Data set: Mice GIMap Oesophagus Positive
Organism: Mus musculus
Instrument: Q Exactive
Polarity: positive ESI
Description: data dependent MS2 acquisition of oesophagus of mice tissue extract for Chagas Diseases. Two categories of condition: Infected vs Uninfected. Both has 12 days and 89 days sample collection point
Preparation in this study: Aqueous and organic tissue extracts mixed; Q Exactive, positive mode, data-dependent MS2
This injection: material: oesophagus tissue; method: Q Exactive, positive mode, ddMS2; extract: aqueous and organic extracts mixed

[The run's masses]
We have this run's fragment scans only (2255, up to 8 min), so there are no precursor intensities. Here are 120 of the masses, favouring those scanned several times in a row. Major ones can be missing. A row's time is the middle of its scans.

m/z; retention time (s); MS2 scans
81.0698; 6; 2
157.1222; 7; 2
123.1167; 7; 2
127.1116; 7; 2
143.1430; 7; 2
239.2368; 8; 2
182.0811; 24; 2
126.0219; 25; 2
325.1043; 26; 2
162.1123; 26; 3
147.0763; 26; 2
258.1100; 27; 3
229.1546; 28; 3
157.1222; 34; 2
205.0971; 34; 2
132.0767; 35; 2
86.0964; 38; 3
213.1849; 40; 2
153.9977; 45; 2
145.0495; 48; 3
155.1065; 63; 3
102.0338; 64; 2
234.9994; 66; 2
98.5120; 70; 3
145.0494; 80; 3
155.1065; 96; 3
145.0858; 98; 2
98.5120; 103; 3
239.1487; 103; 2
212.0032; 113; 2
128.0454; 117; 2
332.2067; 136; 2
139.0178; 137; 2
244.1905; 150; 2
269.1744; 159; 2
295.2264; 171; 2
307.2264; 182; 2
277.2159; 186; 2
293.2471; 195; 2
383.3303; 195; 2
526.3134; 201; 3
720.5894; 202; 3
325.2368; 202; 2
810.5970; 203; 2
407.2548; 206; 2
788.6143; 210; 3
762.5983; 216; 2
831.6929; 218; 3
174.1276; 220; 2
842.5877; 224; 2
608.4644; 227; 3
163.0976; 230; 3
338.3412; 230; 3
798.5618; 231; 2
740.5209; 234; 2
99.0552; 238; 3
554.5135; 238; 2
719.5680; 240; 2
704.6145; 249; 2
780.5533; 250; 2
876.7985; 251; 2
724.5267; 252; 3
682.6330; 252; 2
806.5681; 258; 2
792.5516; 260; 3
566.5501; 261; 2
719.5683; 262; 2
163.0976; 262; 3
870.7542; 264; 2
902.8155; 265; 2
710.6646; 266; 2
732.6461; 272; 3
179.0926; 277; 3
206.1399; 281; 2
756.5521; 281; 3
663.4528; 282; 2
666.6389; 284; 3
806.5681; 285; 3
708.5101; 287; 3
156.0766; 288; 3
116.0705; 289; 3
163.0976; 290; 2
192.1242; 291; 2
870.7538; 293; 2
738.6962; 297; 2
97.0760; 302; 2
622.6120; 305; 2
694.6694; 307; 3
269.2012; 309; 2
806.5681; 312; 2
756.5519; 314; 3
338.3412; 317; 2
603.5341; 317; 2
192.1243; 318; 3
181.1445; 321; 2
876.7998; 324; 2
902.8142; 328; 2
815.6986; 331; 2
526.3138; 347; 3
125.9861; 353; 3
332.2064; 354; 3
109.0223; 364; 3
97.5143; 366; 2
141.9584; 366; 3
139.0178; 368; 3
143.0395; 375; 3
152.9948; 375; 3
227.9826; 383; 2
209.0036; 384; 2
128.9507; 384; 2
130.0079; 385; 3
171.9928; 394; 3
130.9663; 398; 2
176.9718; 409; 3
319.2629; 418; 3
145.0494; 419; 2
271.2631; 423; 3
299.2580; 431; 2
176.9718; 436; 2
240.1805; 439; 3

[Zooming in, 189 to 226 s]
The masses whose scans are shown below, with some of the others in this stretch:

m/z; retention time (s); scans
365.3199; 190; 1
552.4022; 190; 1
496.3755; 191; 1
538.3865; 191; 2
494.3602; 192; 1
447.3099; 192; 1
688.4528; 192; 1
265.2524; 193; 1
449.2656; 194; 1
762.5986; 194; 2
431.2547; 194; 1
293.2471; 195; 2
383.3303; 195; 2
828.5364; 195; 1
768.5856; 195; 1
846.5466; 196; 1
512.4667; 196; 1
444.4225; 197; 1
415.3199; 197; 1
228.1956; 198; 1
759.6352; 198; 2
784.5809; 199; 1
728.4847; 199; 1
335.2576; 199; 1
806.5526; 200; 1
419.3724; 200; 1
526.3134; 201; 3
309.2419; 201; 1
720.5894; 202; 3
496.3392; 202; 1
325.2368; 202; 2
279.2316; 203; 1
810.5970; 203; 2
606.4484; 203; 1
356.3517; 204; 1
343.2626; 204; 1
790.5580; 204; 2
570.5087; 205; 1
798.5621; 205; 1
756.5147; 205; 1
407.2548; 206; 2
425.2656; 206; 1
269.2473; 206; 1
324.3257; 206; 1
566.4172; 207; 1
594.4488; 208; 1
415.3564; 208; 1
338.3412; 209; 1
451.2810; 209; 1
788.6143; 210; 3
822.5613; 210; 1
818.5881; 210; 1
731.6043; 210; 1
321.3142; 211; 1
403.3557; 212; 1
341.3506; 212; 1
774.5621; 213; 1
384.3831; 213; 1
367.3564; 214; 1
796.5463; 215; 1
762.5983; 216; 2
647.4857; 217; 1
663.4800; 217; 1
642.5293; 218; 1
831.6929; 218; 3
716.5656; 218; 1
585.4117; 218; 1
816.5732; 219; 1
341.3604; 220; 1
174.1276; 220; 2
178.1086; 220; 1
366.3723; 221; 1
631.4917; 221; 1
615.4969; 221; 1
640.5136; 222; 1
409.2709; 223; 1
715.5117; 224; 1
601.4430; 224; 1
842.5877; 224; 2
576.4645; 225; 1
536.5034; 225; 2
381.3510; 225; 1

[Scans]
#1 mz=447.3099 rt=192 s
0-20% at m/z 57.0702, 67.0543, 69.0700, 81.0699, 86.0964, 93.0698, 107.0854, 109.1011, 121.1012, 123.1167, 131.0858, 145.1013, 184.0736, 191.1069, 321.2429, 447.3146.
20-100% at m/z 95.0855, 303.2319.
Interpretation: Ion formula C27H43O5+; adduct and structure open. Confidence 0.96.
Peaks:
  57.0702 C4H9+
  67.0543 C5H7+
  69.0700 C5H9+
  81.0699 C6H9+
  93.0698 C7H9+
  95.0855 C7H11+
  107.0854 C8H11+
  109.1011 C8H13+
  121.1012 C9H13+
  123.1167 C9H15+
  131.0858 C10H11+
  145.1013 C11H13+
  191.1069 C12H15O2+
  303.2319 C20H31O2+ loss of C7H12O3
  321.2429 C20H33O3+ loss of C7H10O2
  447.3146 precursor

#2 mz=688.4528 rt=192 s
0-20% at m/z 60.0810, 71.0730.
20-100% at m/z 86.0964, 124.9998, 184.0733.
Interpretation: Best ion formula, uncertain: C36H67NO9P+. Confidence 0.88. Class: Glycerophospholipids.
Peaks:
  60.0810 C3H10N+
  86.0964 C5H12N+
  124.9998 C2H6O4P+
  184.0733 C5H15NO4P+

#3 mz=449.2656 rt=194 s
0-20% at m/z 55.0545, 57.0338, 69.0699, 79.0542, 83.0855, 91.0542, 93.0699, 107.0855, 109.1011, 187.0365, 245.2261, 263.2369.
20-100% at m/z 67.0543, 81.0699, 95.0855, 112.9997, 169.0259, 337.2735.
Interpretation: Tentatively CCCCCC=CCC=CCCCCCCCC(=O)OCC(O)COP(=O)(O)OC or a related isomer (C22H41O7P, [M+H]+). Confidence 0.53.
Peaks:
  55.0545 C4H7+
  57.0338 C3H5O+
  67.0543 C5H7+
  69.0699 C5H9+
  79.0542 C6H7+
  81.0699 C6H9+
  83.0855 C6H11+
  91.0542 C7H7+
  93.0699 C7H9+
  95.0855 C7H11+
  107.0855 C8H11+
  109.1011 C8H13+
  112.9997 CH6O4P+
  169.0259 C4H10O5P+
  187.0365 C4H12O6P+
  245.2261 C18H29+
  263.2369 C18H31O+ loss of C4H11O6P
  337.2735 C21H37O3+ loss of CH5O4P

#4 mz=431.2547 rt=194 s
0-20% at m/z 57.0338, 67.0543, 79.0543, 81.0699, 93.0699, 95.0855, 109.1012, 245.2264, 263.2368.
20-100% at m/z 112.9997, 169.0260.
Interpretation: Appears at about the same time as scan 3, and together they fit one molecule, C22H41O7P, as [M+H]+ there and [M+H-H2O]+ here. That would make the ion C22H40O6P+.
Peaks:
  57.0338 C3H5O+
  67.0543 C5H7+
  79.0543 C6H7+
  81.0699 C6H9+
  93.0699 C7H9+
  95.0855 C7H11+
  109.1012 C8H13+
  112.9997 CH6O4P+
  169.0260 C4H10O5P+
  245.2264 C18H29+ loss of C4H11O6P
  263.2368 C18H31O+ loss of C4H9O5P

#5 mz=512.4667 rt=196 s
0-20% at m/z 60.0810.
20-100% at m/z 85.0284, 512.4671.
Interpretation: Level 3: CAR 24:0 | C31H61NO4 | [M+H]+. Branching and the place of the chain on the backbone are not determined.
Peaks:
  60.0810 C3H10N+
  85.0284 C4H5O2+
  512.4671 precursor

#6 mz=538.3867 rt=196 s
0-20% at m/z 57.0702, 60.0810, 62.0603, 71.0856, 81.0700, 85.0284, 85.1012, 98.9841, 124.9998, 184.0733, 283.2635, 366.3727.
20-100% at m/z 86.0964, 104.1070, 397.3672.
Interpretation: Ion formula C27H57NO7P+; adduct and structure open. Confidence 1.00. Class: Glycerophospholipids.
Peaks:
  57.0702 C4H9+
  60.0810 C3H10N+
  62.0603 C2H8NO+
  71.0856 C5H11+
  81.0700 C6H9+
  85.0284 C4H5O2+
  85.1012 C6H13+
  86.0964 C5H12N+
  98.9841 H4O4P+
  104.1070 C5H14NO+
  124.9998 C2H6O4P+
  184.0733 C5H15NO4P+
  283.2635 C18H35O2+
  366.3727 C24H48NO+ loss of C3H9O6P
  397.3672 C25H49O3+ loss of C2H8NO4P

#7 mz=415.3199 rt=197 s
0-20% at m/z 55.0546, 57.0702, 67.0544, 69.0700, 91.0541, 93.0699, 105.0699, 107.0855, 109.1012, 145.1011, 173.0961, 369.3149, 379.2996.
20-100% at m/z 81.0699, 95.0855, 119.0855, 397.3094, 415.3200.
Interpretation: Ion formula C27H43O3+; adduct and structure open. Confidence 0.99.
Peaks:
  55.0546 C4H7+
  57.0702 C4H9+
  67.0544 C5H7+
  69.0700 C5H9+
  81.0699 C6H9+
  91.0541 C7H7+
  93.0699 C7H9+
  95.0855 C7H11+
  105.0699 C8H9+
  107.0855 C8H11+
  109.1012 C8H13+
  119.0855 C9H11+
  145.1011 C11H13+
  173.0961 C12H13O+
  369.3149 C26H41O+ loss of CH2O2
  379.2996 C27H39O+ loss of 2 H2O
  397.3094 C27H41O2+ loss of H2O
  415.3200 precursor

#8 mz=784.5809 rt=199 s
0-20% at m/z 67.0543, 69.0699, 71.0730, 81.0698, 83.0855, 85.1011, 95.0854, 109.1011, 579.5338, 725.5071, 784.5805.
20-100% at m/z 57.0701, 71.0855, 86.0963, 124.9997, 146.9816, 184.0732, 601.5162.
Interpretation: Ion formula C42H84NNaO8P+; adduct and structure open. Confidence 0.95. Class: Glycerophospholipids.
Peaks:
  57.0701 C4H9+
  67.0543 C5H7+
  69.0699 C5H9+
  71.0855 C5H11+
  81.0698 C6H9+
  83.0855 C6H11+
  85.1011 C6H13+
  86.0963 C5H12N+
  95.0854 C7H11+
  109.1011 C8H13+
  146.9816 C2H5NaO4P+
  601.5162 C37H70NaO4+ loss of C5H14NO4P
  725.5071 C39H75NaO8P+ loss of C3H9N
  784.5805 precursor

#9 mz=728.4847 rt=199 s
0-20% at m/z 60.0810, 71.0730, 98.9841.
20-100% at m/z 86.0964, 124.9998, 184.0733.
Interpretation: Tentative formulas, best first: C39H71NO9P+ 0.66. If right, neutral C39H70NO9P, [M+H]+. Assuming C39H71NO9P+: assigned ions: 184.0733 C5H15NO4P+, 124.9998 C2H6O4P+, 98.9841 H4O4P+, 86.0964 C5H12N+, 60.0810 C3H10N+.

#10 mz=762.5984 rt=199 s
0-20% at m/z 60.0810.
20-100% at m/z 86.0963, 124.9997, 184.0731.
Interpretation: phosphatidylcholine; PC 34:0; C42H84NO8P; [M+H]+.
Peaks:
  60.0810 C3H10N+
  86.0963 C5H12N+
  124.9997 C2H6O4P+
  184.0731 C5H15NO4P+

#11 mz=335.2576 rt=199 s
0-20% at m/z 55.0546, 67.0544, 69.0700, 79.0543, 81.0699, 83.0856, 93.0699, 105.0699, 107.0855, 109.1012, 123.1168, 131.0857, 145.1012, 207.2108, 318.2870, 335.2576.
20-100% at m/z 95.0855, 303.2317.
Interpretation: Likely formula C21H34O3 ([M+H]+, ion C21H35O3+). Confidence 0.72.
Peaks:
  55.0546 C4H7+
  67.0544 C5H7+
  69.0700 C5H9+
  79.0543 C6H7+
  81.0699 C6H9+
  83.0856 C6H11+
  93.0699 C7H9+
  95.0855 C7H11+
  105.0699 C8H9+
  107.0855 C8H11+
  109.1012 C8H13+
  123.1168 C9H15+
  131.0857 C10H11+
  145.1012 C11H13+ loss of C10H22O3
  207.2108 C15H27+ loss of C6H8O3
  303.2317 C20H31O2+ loss of CH4O
  335.2576 precursor
Ranked candidates for C21H34O3 [M+H]+:
  COC12CCC3(C)C(CCC3C(C)CCCC(C)C)C1=CC(=O)O2 (in silico) (0.12)
  not listed (0.88)

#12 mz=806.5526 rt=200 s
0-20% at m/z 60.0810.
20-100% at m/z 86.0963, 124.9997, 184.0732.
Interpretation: Ion formula C42H81NO11P+; adduct and structure open. Confidence 0.96. Class: Glycerophospholipids.
Peaks:
  60.0810 C3H10N+
  86.0963 C5H12N+
  124.9997 C2H6O4P+
  184.0732 C5H15NO4P+

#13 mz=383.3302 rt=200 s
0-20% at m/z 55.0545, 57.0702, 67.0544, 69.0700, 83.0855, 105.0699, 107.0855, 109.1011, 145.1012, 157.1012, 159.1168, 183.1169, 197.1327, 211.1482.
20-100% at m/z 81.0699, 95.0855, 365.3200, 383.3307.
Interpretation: Ion formula C27H43O+; adduct and structure open. Confidence 1.00. Class: Steroids and steroid derivatives.
Peaks:
  55.0545 C4H7+
  57.0702 C4H9+
  67.0544 C5H7+
  69.0700 C5H9+
  81.0699 C6H9+
  83.0855 C6H11+
  95.0855 C7H11+
  105.0699 C8H9+
  107.0855 C8H11+
  109.1011 C8H13+
  145.1012 C11H13+
  157.1012 C12H13+
  159.1168 C12H15+
  183.1169 C14H15+
  197.1327 C15H17+ loss of C12H26O
  211.1482 C16H19+ loss of C11H24O
  365.3200 C27H41+ loss of H2O
  383.3307 precursor

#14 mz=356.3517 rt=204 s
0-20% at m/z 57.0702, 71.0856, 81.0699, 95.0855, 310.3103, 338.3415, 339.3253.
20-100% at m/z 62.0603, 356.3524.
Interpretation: Level 3: NAE 20:0 | C22H45NO2 | [M+H]+.
Peaks:
  57.0702 C4H9+
  62.0603 C2H8NO+
  71.0856 C5H11+
  81.0699 C6H9+
  95.0855 C7H11+
  310.3103 C20H40NO+ loss of C2H6O
  338.3415 C22H44NO+ loss of H2O
  339.3253 C22H43O2+ loss of NH3
  356.3524 precursor

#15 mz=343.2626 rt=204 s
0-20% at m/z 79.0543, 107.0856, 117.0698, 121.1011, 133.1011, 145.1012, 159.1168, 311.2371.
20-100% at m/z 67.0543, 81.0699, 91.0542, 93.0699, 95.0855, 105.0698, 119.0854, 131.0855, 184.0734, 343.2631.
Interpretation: Level 4: C23H35O2+.
Peaks:
  67.0543 C5H7+
  79.0543 C6H7+
  81.0699 C6H9+
  91.0542 C7H7+
  93.0699 C7H9+
  95.0855 C7H11+
  105.0698 C8H9+
  107.0856 C8H11+
  117.0698 C9H9+
  119.0854 C9H11+
  121.1011 C9H13+
  131.0855 C10H11+
  133.1011 C10H13+
  145.1012 C11H13+ loss of C12H22O2
  159.1168 C12H15+ loss of C11H20O2
  311.2371 C22H31O+ loss of CH4O
  343.2631 precursor

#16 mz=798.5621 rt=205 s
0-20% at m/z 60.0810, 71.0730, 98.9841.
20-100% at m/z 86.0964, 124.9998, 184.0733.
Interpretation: [M+H]+ of PC 36:4;O, C44H80NO9P. Confidence 0.94.
Peaks:
  60.0810 C3H10N+
  86.0964 C5H12N+
  98.9841 H4O4P+
  124.9998 C2H6O4P+
  184.0733 C5H15NO4P+

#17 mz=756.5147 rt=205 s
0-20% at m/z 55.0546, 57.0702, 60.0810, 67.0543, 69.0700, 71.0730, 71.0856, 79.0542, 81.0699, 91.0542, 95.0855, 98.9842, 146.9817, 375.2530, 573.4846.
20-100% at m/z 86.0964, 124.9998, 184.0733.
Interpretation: Tentative formulas, best first: C39H76NNaO9P+ 0.20. Low-mass fragments fit 95.0855 C7H11+, 86.0964 C5H12N+, 81.0699 C6H9+, 79.0542 C6H7+, 71.0856 C5H11+, 67.0543 C5H7+, 60.0810 C3H10N+, 57.0702 C4H9+.

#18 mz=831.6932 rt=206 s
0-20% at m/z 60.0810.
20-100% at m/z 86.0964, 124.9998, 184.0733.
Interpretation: Ion formula C47H96N2O7P+; adduct and structure open. Another ion of the same compound would help confirm this. Confidence 0.91.
Peaks:
  60.0810 C3H10N+
  86.0964 C5H12N+
  124.9998 C2H6O4P+
  184.0733 C5H15NO4P+

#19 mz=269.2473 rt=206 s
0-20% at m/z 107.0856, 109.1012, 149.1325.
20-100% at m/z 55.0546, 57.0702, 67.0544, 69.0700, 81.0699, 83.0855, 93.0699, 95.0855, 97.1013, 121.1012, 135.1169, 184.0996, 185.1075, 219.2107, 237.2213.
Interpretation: Ion formula C17H33O2+; adduct and structure open. Confidence 1.00. Class: Fatty Acyls.
Peaks:
  55.0546 C4H7+
  57.0702 C4H9+
  67.0544 C5H7+
  69.0700 C5H9+
  81.0699 C6H9+ loss of C11H24O2
  83.0855 C6H11+ loss of C11H22O2
  93.0699 C7H9+
  95.0855 C7H11+ loss of C10H22O2
  97.1013 C7H13+ loss of C10H20O2
  107.0856 C8H11+
  109.1012 C8H13+ loss of C9H20O2
  121.1012 C9H13+
  135.1169 C10H15+
  219.2107 C16H27+
  237.2213 C16H29O+ loss of CH4O

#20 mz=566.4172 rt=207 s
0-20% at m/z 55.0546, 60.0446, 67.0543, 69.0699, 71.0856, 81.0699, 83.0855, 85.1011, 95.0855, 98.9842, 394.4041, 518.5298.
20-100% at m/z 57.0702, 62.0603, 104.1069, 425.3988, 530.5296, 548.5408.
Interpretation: Ion formula C29H61NO7P+; adduct and structure open. Confidence 0.99. Class: Glycerophospholipids.
Peaks:
  55.0546 C4H7+
  57.0702 C4H9+
  60.0446 C2H6NO+
  62.0603 C2H8NO+
  67.0543 C5H7+
  69.0699 C5H9+
  71.0856 C5H11+
  81.0699 C6H9+
  83.0855 C6H11+
  85.1011 C6H13+
  95.0855 C7H11+
  98.9842 H4O4P+
  104.1069 C5H14NO+
  394.4041 C26H52NO+ loss of C3H9O6P
  425.3988 C27H53O3+ loss of C2H8NO4P

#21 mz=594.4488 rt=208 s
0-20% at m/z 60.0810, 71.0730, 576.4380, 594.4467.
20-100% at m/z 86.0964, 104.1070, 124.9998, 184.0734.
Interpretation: LPC 23:0, C31H64NO7P, [M+H]+; lysophosphatidylcholine by its class-specific fragments.
Peaks:
  60.0810 C3H10N+
  86.0964 C5H12N+
  104.1070 C5H14NO+
  124.9998 C2H6O4P+
  184.0734 C5H15NO4P+
  576.4380 C31H63NO6P+ loss of H2O
  594.4467 precursor

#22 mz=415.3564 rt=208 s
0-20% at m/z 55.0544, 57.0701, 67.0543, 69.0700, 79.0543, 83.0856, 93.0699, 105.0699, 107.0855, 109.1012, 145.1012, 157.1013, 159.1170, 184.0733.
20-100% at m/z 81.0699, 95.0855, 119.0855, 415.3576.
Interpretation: Likely formula C28H46O2 ([M+H]+, ion C28H47O2+). Confidence 0.83. Class: Steroids and steroid derivatives.
Peaks:
  55.0544 C4H7+
  57.0701 C4H9+
  67.0543 C5H7+
  69.0700 C5H9+
  79.0543 C6H7+
  81.0699 C6H9+
  83.0856 C6H11+
  93.0699 C7H9+
  95.0855 C7H11+
  105.0699 C8H9+
  107.0855 C8H11+
  109.1012 C8H13+
  119.0855 C9H11+
  145.1012 C11H13+
  157.1013 C12H13+
  159.1170 C12H15+
  415.3576 precursor
Ranked candidates for C28H46O2 [M+H]+:
  7-Ketocampesterol, CC(C)C(C)CCC(C)C1CCC2C3C(=O)C=C4CC(O)CCC4(C)C3CCC12C (0.12)
  CC(C)C(C)CCC(C)C1CCC2C3C(C=O)=C4CC(O)CCC4(C)C3CCC12C (0.10)
  5a-Campestan-3,6-dion, CC(C)C(C)CCC(C)C1CCC2C3CC(=O)C4CC(=O)CCC4(C)C3CCC12C (0.04)
  CCC(CCCC1CCC2C3C(=O)C=C4CC(O)CCC4(C)C3CCC12C)C(C)C (0.04)
  CC(CCCC(C)(C)C)C1CCC2C3C(=O)C=C4CC(O)CCC4(C)C3CCC12C (0.03)
  not listed (0.67)

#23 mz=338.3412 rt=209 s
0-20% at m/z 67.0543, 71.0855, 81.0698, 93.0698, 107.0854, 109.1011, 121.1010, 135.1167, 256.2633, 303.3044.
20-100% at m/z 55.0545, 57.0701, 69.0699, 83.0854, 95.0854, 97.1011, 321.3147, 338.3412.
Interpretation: Comes out with scan 14, and together they fit one molecule, C22H45NO2, as [M+H]+ there and [M+H-H2O]+ here. From this scan alone: Lipid FA 22:1 amide (C22H43NO, [M+H]+), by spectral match. Class: fatty acid amide.
Peaks:
  55.0545 C4H7+
  57.0701 C4H9+
  67.0543 C5H7+
  69.0699 C5H9+
  71.0855 C5H11+
  81.0698 C6H9+
  83.0854 C6H11+
  93.0698 C7H9+
  95.0854 C7H11+
  97.1011 C7H13+
  107.0854 C8H11+
  109.1011 C8H13+
  121.1010 C9H13+
  135.1167 C10H15+
  303.3044 C22H39+ loss of H2O + NH3
  321.3147 C22H41O+ loss of NH3
  338.3412 precursor

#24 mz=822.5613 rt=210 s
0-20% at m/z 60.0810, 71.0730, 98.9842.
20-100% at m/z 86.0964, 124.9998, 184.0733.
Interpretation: Likely formula C46H80NO9P ([M+H]+, ion C46H81NO9P+). Confidence 0.91. Class: Glycerophospholipids.
Peaks:
  60.0810 C3H10N+
  86.0964 C5H12N+
  98.9842 H4O4P+
  124.9998 C2H6O4P+
  184.0733 C5H15NO4P+

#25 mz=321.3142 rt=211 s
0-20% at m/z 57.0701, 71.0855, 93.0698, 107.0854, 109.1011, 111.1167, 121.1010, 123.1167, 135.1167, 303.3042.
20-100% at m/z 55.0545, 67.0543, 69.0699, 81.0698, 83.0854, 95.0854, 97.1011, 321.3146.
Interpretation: Ion formula C22H41O+; adduct and structure open. Confidence 1.00. Class: Fatty Acyls.
Peaks:
  55.0545 C4H7+
  57.0701 C4H9+
  67.0543 C5H7+
  69.0699 C5H9+
  71.0855 C5H11+
  81.0698 C6H9+
  83.0854 C6H11+
  93.0698 C7H9+
  95.0854 C7H11+
  97.1011 C7H13+
  107.0854 C8H11+
  109.1011 C8H13+
  111.1167 C8H15+
  121.1010 C9H13+
  123.1167 C9H15+ loss of C13H26O
  135.1167 C10H15+ loss of C12H26O
  303.3042 C22H39+ loss of H2O
  321.3146 precursor

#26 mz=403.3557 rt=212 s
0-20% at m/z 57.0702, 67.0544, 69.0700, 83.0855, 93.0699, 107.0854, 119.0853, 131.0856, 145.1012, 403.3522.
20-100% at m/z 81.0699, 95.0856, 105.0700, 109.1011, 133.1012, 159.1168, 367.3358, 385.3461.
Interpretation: Likely formula C27H46O2 ([M+H]+, ion C27H47O2+). Confidence 0.82. Class: Steroids and steroid derivatives.
Peaks:
  57.0702 C4H9+
  67.0544 C5H7+
  69.0700 C5H9+
  81.0699 C6H9+
  83.0855 C6H11+
  93.0699 C7H9+
  95.0856 C7H11+
  105.0700 C8H9+
  107.0854 C8H11+
  109.1011 C8H13+
  119.0853 C9H11+
  131.0856 C10H11+
  133.1012 C10H13+
  145.1012 C11H13+
  159.1168 C12H15+
  367.3358 C27H43+ loss of 2 H2O
  385.3461 C27H45O+ loss of H2O
  403.3522 precursor
Ranked candidates for C27H46O2 [M+H]+:
  CC(C)CCCC(C)C1CCC2C3CC4OC45CC(O)CCC5(C)C3CCC12C (0.24)
  4beta-hydroxy-cholesterol (LMST01010014), CC(C)CCCC(C)C1CCC2C3CC=C4C(O)C(O)CCC4(C)C3CCC12C (0.12)
  5Alpha-Cholestan-3Beta-Ol-6-One, CC(C)CCCC(C)C1CCC2C3CC(=O)C4CC(O)CCC4(C)C3CCC12C (0.07)
  CC(C)CCCC(C)C1CC(O)C2C3=C(CCC12C)C1(C)CCC(O)CC1CC3 (0.05)
  CC(C)CCCC(C)C1CCC2C3CC(=O)C4CCC(O)CC4(C)C3CCC12C (0.03)
  not listed (0.49)

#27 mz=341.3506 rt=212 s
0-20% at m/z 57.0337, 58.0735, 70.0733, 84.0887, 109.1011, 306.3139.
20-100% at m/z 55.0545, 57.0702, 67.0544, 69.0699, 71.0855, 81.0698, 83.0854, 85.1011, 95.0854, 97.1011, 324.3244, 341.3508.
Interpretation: Losses from the precursor: NH3 to 324.3244, H2O + NH3 to 306.3139. Low-mass fragments fit 109.1011 C8H13+, 97.1011 C7H13+, 95.0854 C7H11+, 85.1011 C6H13+, 83.0854 C6H11+, 81.0698 C6H9+, 71.0855 C5H11+, 69.0699 C5H9+, 67.0544 C5H7+, 57.0702 C4H9+, 57.0337 C3H5O+, 55.0545 C4H7+.

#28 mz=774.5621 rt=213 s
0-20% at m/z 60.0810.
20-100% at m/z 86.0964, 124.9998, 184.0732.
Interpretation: Ion formula C42H81NO9P+; adduct and structure open. Confidence 0.95. Class: Glycerophospholipids.
Peaks:
  60.0810 C3H10N+
  86.0964 C5H12N+
  124.9998 C2H6O4P+
  184.0732 C5H15NO4P+

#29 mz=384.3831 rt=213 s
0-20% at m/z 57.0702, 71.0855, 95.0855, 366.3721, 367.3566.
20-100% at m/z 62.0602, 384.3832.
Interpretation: Fragments are those of a N-acylethanolamine. Mass fits NAE 22:0, C24H49NO2, as [M+H]+. Branching and the place of the chain on the backbone are not determined.
Peaks:
  57.0702 C4H9+
  62.0602 C2H8NO+
  71.0855 C5H11+
  95.0855 C7H11+
  366.3721 C24H48NO+ loss of H2O
  367.3566 C24H47O2+ loss of NH3
  384.3832 precursor

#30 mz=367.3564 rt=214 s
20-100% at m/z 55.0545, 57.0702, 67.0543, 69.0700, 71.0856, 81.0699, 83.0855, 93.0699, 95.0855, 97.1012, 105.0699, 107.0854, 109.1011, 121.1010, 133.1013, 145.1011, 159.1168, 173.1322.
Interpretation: Appears at about the same time as scan 29, and the two masses fit one molecule, C24H49NO2, as [M+H]+ there and [M+H-NH3]+ here. That would make the ion C24H47O2+.
Peaks:
  55.0545 C4H7+
  57.0702 C4H9+
  67.0543 C5H7+
  69.0700 C5H9+
  71.0856 C5H11+
  81.0699 C6H9+
  83.0855 C6H11+
  93.0699 C7H9+
  95.0855 C7H11+
  97.1012 C7H13+
  105.0699 C8H9+
  107.0854 C8H11+
  109.1011 C8H13+
  121.1010 C9H13+
  133.1013 C10H13+

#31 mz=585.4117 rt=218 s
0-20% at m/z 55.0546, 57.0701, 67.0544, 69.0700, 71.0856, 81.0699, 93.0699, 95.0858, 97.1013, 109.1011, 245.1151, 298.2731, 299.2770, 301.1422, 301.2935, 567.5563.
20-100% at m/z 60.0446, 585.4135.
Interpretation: Low-mass fragments fit 109.1011 C8H13+, 97.1013 C7H13+, 95.0858 C7H11+, 93.0699 C7H9+, 81.0699 C6H9+, 71.0856 C5H11+, 69.0700 C5H9+, 67.0544 C5H7+, 60.0446 C2H6NO+, 57.0701 C4H9+, 55.0546 C4H7+.

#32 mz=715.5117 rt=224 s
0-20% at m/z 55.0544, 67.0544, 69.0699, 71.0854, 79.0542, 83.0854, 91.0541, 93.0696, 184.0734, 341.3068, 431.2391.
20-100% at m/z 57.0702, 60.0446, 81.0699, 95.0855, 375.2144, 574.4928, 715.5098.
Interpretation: Losses from the precursor: C2H8NO4P to 574.4928. Low-mass fragments fit 95.0855 C7H11+, 93.0696 C7H9+, 91.0541 C7H7+, 83.0854 C6H11+, 81.0699 C6H9+, 79.0542 C6H7+, 71.0854 C5H11+, 69.0699 C5H9+, 67.0544 C5H7+, 60.0446 C2H6NO+, 57.0702 C4H9+, 55.0544 C4H7+. Commonly read as 91.0541 (benzyl or tropylium), though other structures fit.

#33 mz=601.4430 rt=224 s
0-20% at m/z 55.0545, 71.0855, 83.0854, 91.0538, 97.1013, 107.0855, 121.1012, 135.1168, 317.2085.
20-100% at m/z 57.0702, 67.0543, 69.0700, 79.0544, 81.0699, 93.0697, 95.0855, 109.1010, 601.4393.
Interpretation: Tentative formulas, best first: C35H62NaO6+ 0.15. Low-mass fragments fit 135.1168 C10H15+, 121.1012 C9H13+, 109.1010 C8H13+, 107.0855 C8H11+, 97.1013 C7H13+, 95.0855 C7H11+, 93.0697 C7H9+, 91.0538 C7H7+, 83.0854 C6H11+, 81.0699 C6H9+, 79.0544 C6H7+, 71.0855 C5H11+, 69.0700 C5H9+, 67.0543 C5H7+, 57.0702 C4H9+, 55.0545 C4H7+.

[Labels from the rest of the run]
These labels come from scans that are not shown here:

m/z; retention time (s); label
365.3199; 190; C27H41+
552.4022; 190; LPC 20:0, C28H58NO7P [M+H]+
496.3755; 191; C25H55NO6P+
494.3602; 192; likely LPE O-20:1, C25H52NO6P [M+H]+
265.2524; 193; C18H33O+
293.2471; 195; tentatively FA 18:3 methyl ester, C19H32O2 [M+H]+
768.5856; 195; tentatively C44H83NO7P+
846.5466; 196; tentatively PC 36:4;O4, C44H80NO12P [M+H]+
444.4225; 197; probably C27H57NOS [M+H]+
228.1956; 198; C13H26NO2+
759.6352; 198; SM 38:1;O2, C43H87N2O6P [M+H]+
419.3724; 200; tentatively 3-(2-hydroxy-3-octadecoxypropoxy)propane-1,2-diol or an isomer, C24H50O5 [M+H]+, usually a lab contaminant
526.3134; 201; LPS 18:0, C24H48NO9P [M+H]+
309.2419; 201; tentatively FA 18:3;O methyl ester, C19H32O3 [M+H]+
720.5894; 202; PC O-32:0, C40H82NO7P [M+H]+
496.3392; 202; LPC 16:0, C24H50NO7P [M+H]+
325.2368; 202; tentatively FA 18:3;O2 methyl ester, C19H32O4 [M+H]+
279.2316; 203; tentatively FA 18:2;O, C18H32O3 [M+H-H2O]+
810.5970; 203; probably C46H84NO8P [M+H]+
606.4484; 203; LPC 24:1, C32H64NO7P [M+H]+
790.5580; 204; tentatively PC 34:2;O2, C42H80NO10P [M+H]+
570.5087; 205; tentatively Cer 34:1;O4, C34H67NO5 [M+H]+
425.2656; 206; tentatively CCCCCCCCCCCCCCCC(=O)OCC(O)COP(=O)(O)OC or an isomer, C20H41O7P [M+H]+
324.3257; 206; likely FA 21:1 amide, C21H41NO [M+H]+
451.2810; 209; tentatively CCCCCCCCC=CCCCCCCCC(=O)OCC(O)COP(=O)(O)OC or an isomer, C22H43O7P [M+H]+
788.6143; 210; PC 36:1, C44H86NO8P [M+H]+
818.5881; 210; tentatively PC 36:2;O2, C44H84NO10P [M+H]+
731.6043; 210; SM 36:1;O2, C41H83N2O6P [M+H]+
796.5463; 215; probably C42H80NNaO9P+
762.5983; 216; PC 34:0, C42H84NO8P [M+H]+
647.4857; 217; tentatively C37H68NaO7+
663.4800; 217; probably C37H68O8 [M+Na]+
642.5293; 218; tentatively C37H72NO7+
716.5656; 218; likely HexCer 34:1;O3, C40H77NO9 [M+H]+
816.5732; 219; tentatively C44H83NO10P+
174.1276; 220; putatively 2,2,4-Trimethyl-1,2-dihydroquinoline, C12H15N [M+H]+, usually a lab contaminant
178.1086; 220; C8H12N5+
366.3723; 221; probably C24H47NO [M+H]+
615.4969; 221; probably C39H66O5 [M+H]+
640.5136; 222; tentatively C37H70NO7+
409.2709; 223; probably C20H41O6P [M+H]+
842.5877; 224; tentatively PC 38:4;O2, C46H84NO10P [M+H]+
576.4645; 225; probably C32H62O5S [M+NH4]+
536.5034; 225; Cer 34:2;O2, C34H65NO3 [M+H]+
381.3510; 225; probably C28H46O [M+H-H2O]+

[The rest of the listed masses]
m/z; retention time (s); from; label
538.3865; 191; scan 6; C27H57NO7P+
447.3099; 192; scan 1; C27H43O5+
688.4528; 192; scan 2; tentatively C36H67NO9P+
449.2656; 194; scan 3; tentatively CCCCCC=CCC=CCCCCCCCC(=O)OCC(O)COP(=O)(O)OC or an isomer, C22H41O7P [M+H]+
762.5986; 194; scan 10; PC 34:0, C42H84NO8P [M+H]+
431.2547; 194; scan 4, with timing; probably [M+H-H2O]+ of the molecule that gives 449.2656 (tentatively CCCCCC=CCC=CCCCCCCCC(=O)OCC(O)COP(=O)(O)OC or an isomer)
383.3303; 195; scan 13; C27H43O+
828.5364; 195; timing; probably [M+H-H2O]+ of the molecule that gives 846.5466 (tentatively PC 36:4;O4)
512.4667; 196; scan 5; CAR 24:0, C31H61NO4 [M+H]+
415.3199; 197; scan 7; C27H43O3+
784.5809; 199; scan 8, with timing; probably [M+Na]+ of the molecule that gives 762.5986 (PC 34:0)
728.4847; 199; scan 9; unassigned
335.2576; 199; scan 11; probably C21H34O3 [M+H]+
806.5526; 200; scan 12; C42H81NO11P+
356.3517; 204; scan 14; NAE 20:0, C22H45NO2 [M+H]+
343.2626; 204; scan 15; C23H35O2+
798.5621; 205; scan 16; PC 36:4;O, C44H80NO9P [M+H]+
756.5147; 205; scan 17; unassigned
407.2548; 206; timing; probably [M+H-H2O]+ of the molecule that gives 425.2656 (tentatively CCCCCCCCCCCCCCCC(=O)OCC(O)COP(=O)(O)OC or an isomer)
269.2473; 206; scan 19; C17H33O2+
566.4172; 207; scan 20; C29H61NO7P+
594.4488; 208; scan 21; LPC 23:0, C31H64NO7P [M+H]+
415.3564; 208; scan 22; probably C28H46O2 [M+H]+
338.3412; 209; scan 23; putatively FA 22:1 amide, C22H43NO [M+H]+, usually a lab contaminant
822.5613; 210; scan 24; probably C46H80NO9P [M+H]+
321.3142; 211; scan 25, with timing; probably [M+H-NH3]+ of the molecule that gives 338.3412 (putatively FA 22:1 amide), usually a lab contaminant
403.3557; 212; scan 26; probably C27H46O2 [M+H]+
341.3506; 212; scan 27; unassigned
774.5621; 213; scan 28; C42H81NO9P+
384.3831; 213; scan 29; NAE 22:0, C24H49NO2 [M+H]+
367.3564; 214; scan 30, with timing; probably [M+H-NH3]+ of the molecule that gives 384.3831 (NAE 22:0)
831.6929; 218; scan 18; probably C47H96N2O7P+
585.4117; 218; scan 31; unassigned
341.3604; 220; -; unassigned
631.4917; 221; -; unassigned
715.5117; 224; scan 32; unassigned
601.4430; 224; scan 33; unassigned

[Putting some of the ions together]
- At 194 s, 2 masses probably come from one molecule, tentatively CCCCCC=CCC=CCCCCCCCC(=O)OCC(O)COP(=O)(O)OC or an isomer (C22H41O7P): 449.2656 [M+H]+ and 431.2547 [M+H-H2O]+.
- At 194 s, 2 masses probably come from one molecule, PC 34:0 (C42H84NO8P): 762.5986 [M+H]+ and 784.5809 [M+Na]+.
- At 196 s, 2 masses probably come from one molecule, tentatively PC 36:4;O4 (C44H80NO12P): 846.5466 [M+H]+ and 828.5364 [M+H-H2O]+.
- At 206 s, 2 masses probably come from one molecule, tentatively CCCCCCCCCCCCCCCC(=O)OCC(O)COP(=O)(O)OC or an isomer (C20H41O7P): 425.2656 [M+H]+ and 407.2548 [M+H-H2O]+.
- At 209 s, 2 masses probably come from one molecule, putatively FA 22:1 amide (C22H43NO), usually a lab contaminant: 338.3412 [M+H]+ and 321.3142 [M+H-NH3]+.
- At 213 s, 2 masses probably come from one molecule, NAE 22:0 (C24H49NO2): 384.3831 [M+H]+ and 367.3564 [M+H-NH3]+.